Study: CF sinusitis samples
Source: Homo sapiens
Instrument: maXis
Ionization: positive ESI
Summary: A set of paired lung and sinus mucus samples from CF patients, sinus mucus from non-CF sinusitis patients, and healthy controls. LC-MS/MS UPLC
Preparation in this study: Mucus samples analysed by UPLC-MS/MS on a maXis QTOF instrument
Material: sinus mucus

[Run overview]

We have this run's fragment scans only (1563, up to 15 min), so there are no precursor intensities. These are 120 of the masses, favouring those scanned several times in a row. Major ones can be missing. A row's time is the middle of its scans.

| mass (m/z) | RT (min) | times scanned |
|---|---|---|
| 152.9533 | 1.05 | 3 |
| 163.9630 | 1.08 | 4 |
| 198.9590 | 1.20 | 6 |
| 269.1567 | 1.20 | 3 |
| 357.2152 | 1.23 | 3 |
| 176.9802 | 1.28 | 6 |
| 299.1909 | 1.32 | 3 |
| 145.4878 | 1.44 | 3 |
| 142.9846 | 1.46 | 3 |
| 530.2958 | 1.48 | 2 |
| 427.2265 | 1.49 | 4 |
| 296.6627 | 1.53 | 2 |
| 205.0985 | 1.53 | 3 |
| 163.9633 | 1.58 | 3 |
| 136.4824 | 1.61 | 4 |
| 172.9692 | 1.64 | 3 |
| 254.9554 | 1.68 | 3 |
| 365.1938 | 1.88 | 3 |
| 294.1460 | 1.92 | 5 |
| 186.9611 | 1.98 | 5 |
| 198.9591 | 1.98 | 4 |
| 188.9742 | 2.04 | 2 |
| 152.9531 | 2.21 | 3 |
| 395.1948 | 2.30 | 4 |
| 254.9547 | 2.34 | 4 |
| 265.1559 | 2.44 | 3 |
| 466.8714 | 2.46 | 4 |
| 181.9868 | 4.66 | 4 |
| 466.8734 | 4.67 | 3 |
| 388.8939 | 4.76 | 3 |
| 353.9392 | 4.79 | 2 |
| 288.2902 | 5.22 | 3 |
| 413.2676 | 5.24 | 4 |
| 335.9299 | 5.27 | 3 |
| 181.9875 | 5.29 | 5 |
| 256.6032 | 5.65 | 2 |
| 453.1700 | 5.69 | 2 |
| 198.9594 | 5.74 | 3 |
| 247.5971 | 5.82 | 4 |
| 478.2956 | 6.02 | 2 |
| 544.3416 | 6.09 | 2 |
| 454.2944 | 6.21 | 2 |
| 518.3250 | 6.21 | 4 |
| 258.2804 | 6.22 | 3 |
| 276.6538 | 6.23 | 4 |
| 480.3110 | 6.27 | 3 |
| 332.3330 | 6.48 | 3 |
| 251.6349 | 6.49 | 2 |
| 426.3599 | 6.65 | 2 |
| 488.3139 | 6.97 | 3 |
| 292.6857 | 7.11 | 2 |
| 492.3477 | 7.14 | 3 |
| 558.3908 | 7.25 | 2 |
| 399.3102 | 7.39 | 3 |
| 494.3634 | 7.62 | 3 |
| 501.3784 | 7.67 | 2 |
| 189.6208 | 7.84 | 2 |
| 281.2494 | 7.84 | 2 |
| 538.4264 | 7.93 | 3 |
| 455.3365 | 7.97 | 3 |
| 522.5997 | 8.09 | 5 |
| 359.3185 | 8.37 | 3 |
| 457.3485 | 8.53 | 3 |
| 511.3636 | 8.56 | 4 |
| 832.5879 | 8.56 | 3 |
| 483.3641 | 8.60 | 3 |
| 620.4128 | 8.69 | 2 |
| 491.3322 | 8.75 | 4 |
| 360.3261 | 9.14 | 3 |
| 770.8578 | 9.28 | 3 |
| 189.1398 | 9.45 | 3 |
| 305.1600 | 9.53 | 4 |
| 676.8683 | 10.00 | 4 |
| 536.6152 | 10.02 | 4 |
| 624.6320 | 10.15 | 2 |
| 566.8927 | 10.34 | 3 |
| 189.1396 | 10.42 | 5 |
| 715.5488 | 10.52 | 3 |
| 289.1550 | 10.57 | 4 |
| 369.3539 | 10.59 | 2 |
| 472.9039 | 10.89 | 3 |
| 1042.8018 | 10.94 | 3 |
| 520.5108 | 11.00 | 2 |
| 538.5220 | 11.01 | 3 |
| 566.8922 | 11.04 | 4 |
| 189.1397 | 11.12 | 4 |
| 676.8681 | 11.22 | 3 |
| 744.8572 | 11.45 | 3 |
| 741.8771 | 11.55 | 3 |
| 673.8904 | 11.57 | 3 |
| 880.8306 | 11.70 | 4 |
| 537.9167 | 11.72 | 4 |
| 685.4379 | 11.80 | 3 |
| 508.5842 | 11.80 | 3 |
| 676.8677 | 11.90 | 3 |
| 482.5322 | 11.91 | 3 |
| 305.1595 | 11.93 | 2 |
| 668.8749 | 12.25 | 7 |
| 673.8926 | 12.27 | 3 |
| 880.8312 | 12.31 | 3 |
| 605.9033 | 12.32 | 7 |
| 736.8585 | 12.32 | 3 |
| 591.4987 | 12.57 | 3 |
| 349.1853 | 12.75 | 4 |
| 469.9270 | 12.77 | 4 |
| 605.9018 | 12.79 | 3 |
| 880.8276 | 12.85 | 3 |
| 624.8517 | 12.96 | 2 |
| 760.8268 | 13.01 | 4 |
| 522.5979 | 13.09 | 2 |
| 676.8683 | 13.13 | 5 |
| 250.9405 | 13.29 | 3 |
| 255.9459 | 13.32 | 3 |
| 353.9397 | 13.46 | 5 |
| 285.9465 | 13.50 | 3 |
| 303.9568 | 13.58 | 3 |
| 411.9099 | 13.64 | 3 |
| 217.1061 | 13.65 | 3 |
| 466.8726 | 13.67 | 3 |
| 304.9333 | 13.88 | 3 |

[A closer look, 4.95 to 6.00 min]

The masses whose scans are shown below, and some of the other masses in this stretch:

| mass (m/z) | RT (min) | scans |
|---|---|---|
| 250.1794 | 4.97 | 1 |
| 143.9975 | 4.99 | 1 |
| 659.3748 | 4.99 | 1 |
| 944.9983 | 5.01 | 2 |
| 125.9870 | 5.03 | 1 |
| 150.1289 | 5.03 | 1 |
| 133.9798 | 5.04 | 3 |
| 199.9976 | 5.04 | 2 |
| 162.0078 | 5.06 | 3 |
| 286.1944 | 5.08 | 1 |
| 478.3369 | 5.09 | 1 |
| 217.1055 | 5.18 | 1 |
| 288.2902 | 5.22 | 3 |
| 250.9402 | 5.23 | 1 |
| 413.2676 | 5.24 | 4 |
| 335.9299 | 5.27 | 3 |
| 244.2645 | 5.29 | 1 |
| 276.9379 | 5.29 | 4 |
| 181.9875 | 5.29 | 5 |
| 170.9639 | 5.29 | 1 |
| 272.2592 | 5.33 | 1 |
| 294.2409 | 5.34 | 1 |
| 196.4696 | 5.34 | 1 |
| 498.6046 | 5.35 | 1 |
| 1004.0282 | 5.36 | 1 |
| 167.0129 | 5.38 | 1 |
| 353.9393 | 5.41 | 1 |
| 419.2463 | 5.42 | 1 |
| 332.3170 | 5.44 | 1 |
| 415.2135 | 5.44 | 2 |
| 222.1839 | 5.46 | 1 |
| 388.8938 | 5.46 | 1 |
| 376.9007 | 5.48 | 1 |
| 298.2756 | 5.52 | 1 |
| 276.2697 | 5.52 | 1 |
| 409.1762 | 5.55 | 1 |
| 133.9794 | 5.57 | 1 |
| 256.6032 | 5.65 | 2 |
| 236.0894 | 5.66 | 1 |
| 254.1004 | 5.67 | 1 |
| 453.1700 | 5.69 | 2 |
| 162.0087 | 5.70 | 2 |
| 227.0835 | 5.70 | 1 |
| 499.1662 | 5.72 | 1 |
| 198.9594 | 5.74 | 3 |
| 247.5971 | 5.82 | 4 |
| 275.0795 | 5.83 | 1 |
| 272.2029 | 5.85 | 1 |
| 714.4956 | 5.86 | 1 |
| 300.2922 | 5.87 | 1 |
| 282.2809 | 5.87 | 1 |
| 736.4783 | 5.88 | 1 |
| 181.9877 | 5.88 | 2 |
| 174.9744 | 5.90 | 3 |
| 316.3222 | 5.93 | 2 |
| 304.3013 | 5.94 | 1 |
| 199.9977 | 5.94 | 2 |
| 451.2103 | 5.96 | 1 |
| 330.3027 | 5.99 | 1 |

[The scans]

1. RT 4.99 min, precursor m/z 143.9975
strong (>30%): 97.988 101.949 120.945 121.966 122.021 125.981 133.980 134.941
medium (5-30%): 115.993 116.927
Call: Likely inorganic or metal-containing ion.

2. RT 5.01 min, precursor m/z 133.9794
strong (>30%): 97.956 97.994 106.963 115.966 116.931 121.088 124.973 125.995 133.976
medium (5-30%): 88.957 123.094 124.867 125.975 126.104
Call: Likely inorganic or metal-containing ion.

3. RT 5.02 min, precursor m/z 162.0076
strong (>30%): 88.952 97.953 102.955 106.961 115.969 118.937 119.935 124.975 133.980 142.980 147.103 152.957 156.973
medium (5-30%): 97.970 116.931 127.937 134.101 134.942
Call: Likely inorganic or metal-containing ion.

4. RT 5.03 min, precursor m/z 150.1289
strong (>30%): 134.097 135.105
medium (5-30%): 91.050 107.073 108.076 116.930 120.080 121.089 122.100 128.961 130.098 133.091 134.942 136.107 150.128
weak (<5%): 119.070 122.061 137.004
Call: Tentative composition C10H16N+. The call may need more than this one scan.
Annotated peaks: 150.128: precursor; 135.105: C9H13N+•; 134.097: C9H12N+

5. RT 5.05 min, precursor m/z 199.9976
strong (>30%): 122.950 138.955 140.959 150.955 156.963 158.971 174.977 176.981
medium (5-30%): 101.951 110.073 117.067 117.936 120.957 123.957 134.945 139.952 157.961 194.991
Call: Likely inorganic or metal-containing ion.

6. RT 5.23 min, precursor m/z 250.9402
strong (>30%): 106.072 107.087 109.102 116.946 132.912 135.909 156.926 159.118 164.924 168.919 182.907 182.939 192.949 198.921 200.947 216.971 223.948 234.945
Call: Likely inorganic or metal-containing ion.

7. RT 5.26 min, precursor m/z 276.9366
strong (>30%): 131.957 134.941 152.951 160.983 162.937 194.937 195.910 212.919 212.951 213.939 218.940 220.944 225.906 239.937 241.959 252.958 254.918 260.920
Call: Likely inorganic or metal-containing ion.

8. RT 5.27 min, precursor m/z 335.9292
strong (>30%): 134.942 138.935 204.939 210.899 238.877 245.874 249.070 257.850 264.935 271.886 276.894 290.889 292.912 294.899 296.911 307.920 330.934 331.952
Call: Likely inorganic or metal-containing ion.

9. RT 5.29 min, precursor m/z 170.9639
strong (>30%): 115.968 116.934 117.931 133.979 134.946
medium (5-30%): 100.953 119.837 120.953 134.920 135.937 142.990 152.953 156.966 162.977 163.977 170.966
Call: Likely inorganic or metal-containing ion.

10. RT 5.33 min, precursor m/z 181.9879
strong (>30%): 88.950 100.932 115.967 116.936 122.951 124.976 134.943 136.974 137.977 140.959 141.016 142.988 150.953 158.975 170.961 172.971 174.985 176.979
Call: Likely inorganic or metal-containing ion.

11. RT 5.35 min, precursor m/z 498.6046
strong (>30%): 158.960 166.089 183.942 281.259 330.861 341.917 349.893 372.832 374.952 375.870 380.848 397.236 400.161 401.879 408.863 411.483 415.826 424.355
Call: Likely inorganic or metal-containing ion.

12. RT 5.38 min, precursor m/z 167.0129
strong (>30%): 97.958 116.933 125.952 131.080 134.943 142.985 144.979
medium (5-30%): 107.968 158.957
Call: Likely inorganic or metal-containing ion.

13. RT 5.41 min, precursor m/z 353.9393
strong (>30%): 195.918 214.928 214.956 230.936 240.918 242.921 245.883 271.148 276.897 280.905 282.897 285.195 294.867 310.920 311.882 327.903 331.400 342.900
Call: Likely inorganic or metal-containing ion.

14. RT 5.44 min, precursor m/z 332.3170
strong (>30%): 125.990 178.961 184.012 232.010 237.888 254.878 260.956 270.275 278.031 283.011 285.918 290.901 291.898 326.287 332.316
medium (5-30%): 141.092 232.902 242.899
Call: Unknown.

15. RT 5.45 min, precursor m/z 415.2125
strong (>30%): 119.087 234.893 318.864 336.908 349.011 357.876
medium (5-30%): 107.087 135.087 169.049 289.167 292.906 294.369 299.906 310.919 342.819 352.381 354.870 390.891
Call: Tentative composition C22H32NaO6+. Much of the strong signal is not assigned to this ion.

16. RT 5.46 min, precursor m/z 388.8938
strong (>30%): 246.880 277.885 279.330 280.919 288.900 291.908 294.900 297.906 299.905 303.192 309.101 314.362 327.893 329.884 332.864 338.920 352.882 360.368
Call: Likely inorganic or metal-containing ion.

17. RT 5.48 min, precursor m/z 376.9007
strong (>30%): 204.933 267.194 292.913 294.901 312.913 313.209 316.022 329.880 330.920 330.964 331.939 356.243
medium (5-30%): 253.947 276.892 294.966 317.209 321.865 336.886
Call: Likely inorganic or metal-containing ion.

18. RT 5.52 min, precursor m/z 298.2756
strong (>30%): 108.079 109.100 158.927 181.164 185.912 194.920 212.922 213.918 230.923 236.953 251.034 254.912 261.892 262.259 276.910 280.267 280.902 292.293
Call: Tentative composition C18H36NO2+. Much of the strong signal is not assigned to this ion.

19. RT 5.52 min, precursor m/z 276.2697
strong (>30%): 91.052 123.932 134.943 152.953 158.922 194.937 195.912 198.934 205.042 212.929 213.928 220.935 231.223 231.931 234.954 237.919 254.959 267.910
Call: Tentative composition C19H34N+. A better scan would help confirm this. Much of the strong signal is not assigned to this ion.

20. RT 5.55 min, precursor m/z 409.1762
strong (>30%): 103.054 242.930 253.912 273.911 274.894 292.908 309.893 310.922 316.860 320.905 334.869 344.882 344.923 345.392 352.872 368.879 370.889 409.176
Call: Tentative composition C21H26N2NaO5+. Another ion of the same compound would help confirm this. Much of the strong signal is not assigned to this ion.

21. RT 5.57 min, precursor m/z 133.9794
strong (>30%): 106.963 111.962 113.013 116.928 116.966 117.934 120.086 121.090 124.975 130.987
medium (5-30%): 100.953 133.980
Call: Likely inorganic or metal-containing ion.

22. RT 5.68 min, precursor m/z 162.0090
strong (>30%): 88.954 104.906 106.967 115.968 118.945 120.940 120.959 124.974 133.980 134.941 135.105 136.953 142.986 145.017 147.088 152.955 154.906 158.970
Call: Likely inorganic or metal-containing ion.

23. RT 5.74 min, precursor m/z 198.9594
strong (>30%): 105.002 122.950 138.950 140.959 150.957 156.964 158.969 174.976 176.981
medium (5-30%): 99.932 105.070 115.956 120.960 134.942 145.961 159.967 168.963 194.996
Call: Likely inorganic or metal-containing ion.

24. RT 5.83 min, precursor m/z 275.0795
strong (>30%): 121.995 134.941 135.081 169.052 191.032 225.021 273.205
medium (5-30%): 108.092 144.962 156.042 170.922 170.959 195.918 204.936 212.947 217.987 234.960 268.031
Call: Unassigned.

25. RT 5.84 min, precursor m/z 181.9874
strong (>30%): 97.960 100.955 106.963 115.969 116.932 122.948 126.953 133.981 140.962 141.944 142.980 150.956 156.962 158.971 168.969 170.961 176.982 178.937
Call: Likely inorganic or metal-containing ion.

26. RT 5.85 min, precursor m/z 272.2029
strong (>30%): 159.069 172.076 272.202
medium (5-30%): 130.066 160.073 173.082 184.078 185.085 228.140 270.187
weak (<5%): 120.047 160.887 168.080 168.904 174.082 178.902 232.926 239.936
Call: [M+H]+ of C18H25NO; a weak lead is 2-Nonylquinolin-4(1h)-One, CCCCCCCCCc1cc(=O)c2ccccc2[nH]1 or something close to it. Likely class: Quinolines and derivatives.
Annotated peaks: 272.202: precursor; 228.140: C15H18NO+; 172.076: C11H10NO+; 159.069: C10H9NO+•; 130.066: C9H8N+
Candidates for C18H25NO [M+H]+, with the chance of each: 2-Nonylquinolin-4(1h)-One, CCCCCCCCCc1cc(=O)c2ccccc2[nH]1: 31%; none of these: 69%

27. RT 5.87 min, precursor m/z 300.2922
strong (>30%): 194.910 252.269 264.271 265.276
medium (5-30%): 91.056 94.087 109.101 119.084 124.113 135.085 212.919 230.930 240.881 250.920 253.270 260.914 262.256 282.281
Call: Ion formula C18H38NO2+; adduct and structure open. Much of the strong signal is not assigned to this ion.

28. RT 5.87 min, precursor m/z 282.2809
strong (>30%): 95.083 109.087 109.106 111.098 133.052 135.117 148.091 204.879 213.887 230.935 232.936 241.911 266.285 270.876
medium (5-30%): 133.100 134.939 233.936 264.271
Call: Ion formula C18H36NO+; adduct and structure open. Much of the strong signal is not assigned to this ion.

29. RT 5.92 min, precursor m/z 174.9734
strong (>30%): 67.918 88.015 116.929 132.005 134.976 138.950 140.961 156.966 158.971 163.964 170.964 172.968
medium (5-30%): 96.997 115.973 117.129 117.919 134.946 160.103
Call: Likely inorganic or metal-containing ion.

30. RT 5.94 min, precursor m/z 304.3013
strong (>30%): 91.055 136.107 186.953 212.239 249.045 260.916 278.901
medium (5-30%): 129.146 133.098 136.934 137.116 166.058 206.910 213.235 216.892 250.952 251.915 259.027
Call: Tentative composition C21H38N+. A better scan would help confirm this. Much of the strong signal is not assigned to this ion.

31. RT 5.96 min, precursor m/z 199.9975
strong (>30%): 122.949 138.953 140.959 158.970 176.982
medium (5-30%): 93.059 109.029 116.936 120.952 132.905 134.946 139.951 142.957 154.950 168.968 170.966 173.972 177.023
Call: Likely inorganic or metal-containing ion.

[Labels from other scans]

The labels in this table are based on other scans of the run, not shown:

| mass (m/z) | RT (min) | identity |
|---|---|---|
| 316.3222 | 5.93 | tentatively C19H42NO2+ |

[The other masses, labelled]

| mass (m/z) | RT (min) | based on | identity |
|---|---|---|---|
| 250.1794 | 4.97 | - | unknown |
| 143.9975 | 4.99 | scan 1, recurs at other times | probably an inorganic or metal-containing ion (perhaps background, or a peak's tail) |
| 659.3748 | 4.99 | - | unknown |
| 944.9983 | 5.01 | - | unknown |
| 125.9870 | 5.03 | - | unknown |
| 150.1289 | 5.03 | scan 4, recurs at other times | tentatively C10H16N+ (perhaps background, or a peak's tail) |
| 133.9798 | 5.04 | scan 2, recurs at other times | probably an inorganic or metal-containing ion (perhaps background, or a peak's tail) |
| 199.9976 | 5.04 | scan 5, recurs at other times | probably an inorganic or metal-containing ion (perhaps background, or a peak's tail) |
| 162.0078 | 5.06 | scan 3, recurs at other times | probably an inorganic or metal-containing ion (perhaps background, or a peak's tail) |
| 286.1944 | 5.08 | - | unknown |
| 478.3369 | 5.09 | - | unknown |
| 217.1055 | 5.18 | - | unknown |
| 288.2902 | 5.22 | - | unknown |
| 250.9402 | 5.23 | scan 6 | probably an inorganic or metal-containing ion |
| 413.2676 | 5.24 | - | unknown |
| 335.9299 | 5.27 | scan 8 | probably an inorganic or metal-containing ion |
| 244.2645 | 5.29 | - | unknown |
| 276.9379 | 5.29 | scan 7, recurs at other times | probably an inorganic or metal-containing ion (perhaps background, or a peak's tail) |
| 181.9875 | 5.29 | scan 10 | probably an inorganic or metal-containing ion |
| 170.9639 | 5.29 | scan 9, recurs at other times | probably an inorganic or metal-containing ion (perhaps background, or a peak's tail) |
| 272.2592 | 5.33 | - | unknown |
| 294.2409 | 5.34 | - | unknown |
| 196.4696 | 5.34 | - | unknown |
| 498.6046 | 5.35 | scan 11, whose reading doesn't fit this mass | unknown |
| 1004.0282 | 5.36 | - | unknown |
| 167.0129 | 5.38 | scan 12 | probably an inorganic or metal-containing ion |
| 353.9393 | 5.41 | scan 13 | probably an inorganic or metal-containing ion |
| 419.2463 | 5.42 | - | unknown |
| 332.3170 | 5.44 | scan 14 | unknown |
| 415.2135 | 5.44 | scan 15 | tentatively C22H32NaO6+ (the spectrum may be mixed) |
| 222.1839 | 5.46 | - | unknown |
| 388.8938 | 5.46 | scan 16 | probably an inorganic or metal-containing ion |
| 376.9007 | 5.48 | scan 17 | probably an inorganic or metal-containing ion |
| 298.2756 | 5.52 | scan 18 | tentatively C18H36NO2+ (the spectrum may be mixed) |
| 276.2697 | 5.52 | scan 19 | tentatively C19H34N+ (the spectrum may be mixed) |
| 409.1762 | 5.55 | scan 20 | tentatively C21H26N2NaO5+ (the spectrum may be mixed) |
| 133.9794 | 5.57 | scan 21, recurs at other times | probably an inorganic or metal-containing ion (perhaps background, or a peak's tail) |
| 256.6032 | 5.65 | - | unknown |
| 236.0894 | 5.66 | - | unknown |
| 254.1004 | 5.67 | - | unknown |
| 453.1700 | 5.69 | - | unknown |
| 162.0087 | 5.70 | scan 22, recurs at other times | probably an inorganic or metal-containing ion (perhaps background, or a peak's tail) |
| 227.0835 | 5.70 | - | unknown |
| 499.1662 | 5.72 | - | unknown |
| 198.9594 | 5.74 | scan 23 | probably an inorganic or metal-containing ion |
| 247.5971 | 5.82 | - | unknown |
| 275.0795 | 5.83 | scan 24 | unknown |
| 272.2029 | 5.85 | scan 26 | tentatively 2-Nonylquinolin-4(1h)-One or an isomer, C18H25NO [M+H]+ |
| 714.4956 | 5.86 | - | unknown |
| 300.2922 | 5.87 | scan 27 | probably C18H38NO2+ (the spectrum may be mixed) |
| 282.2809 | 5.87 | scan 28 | probably C18H36NO+ (the spectrum may be mixed) |
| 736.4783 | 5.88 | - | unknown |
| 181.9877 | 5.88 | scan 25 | probably an inorganic or metal-containing ion |
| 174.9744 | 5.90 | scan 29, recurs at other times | probably an inorganic or metal-containing ion (perhaps background, or a peak's tail) |
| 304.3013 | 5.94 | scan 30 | tentatively C21H38N+ (the spectrum may be mixed) |
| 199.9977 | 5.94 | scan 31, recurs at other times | probably an inorganic or metal-containing ion (perhaps background, or a peak's tail) |
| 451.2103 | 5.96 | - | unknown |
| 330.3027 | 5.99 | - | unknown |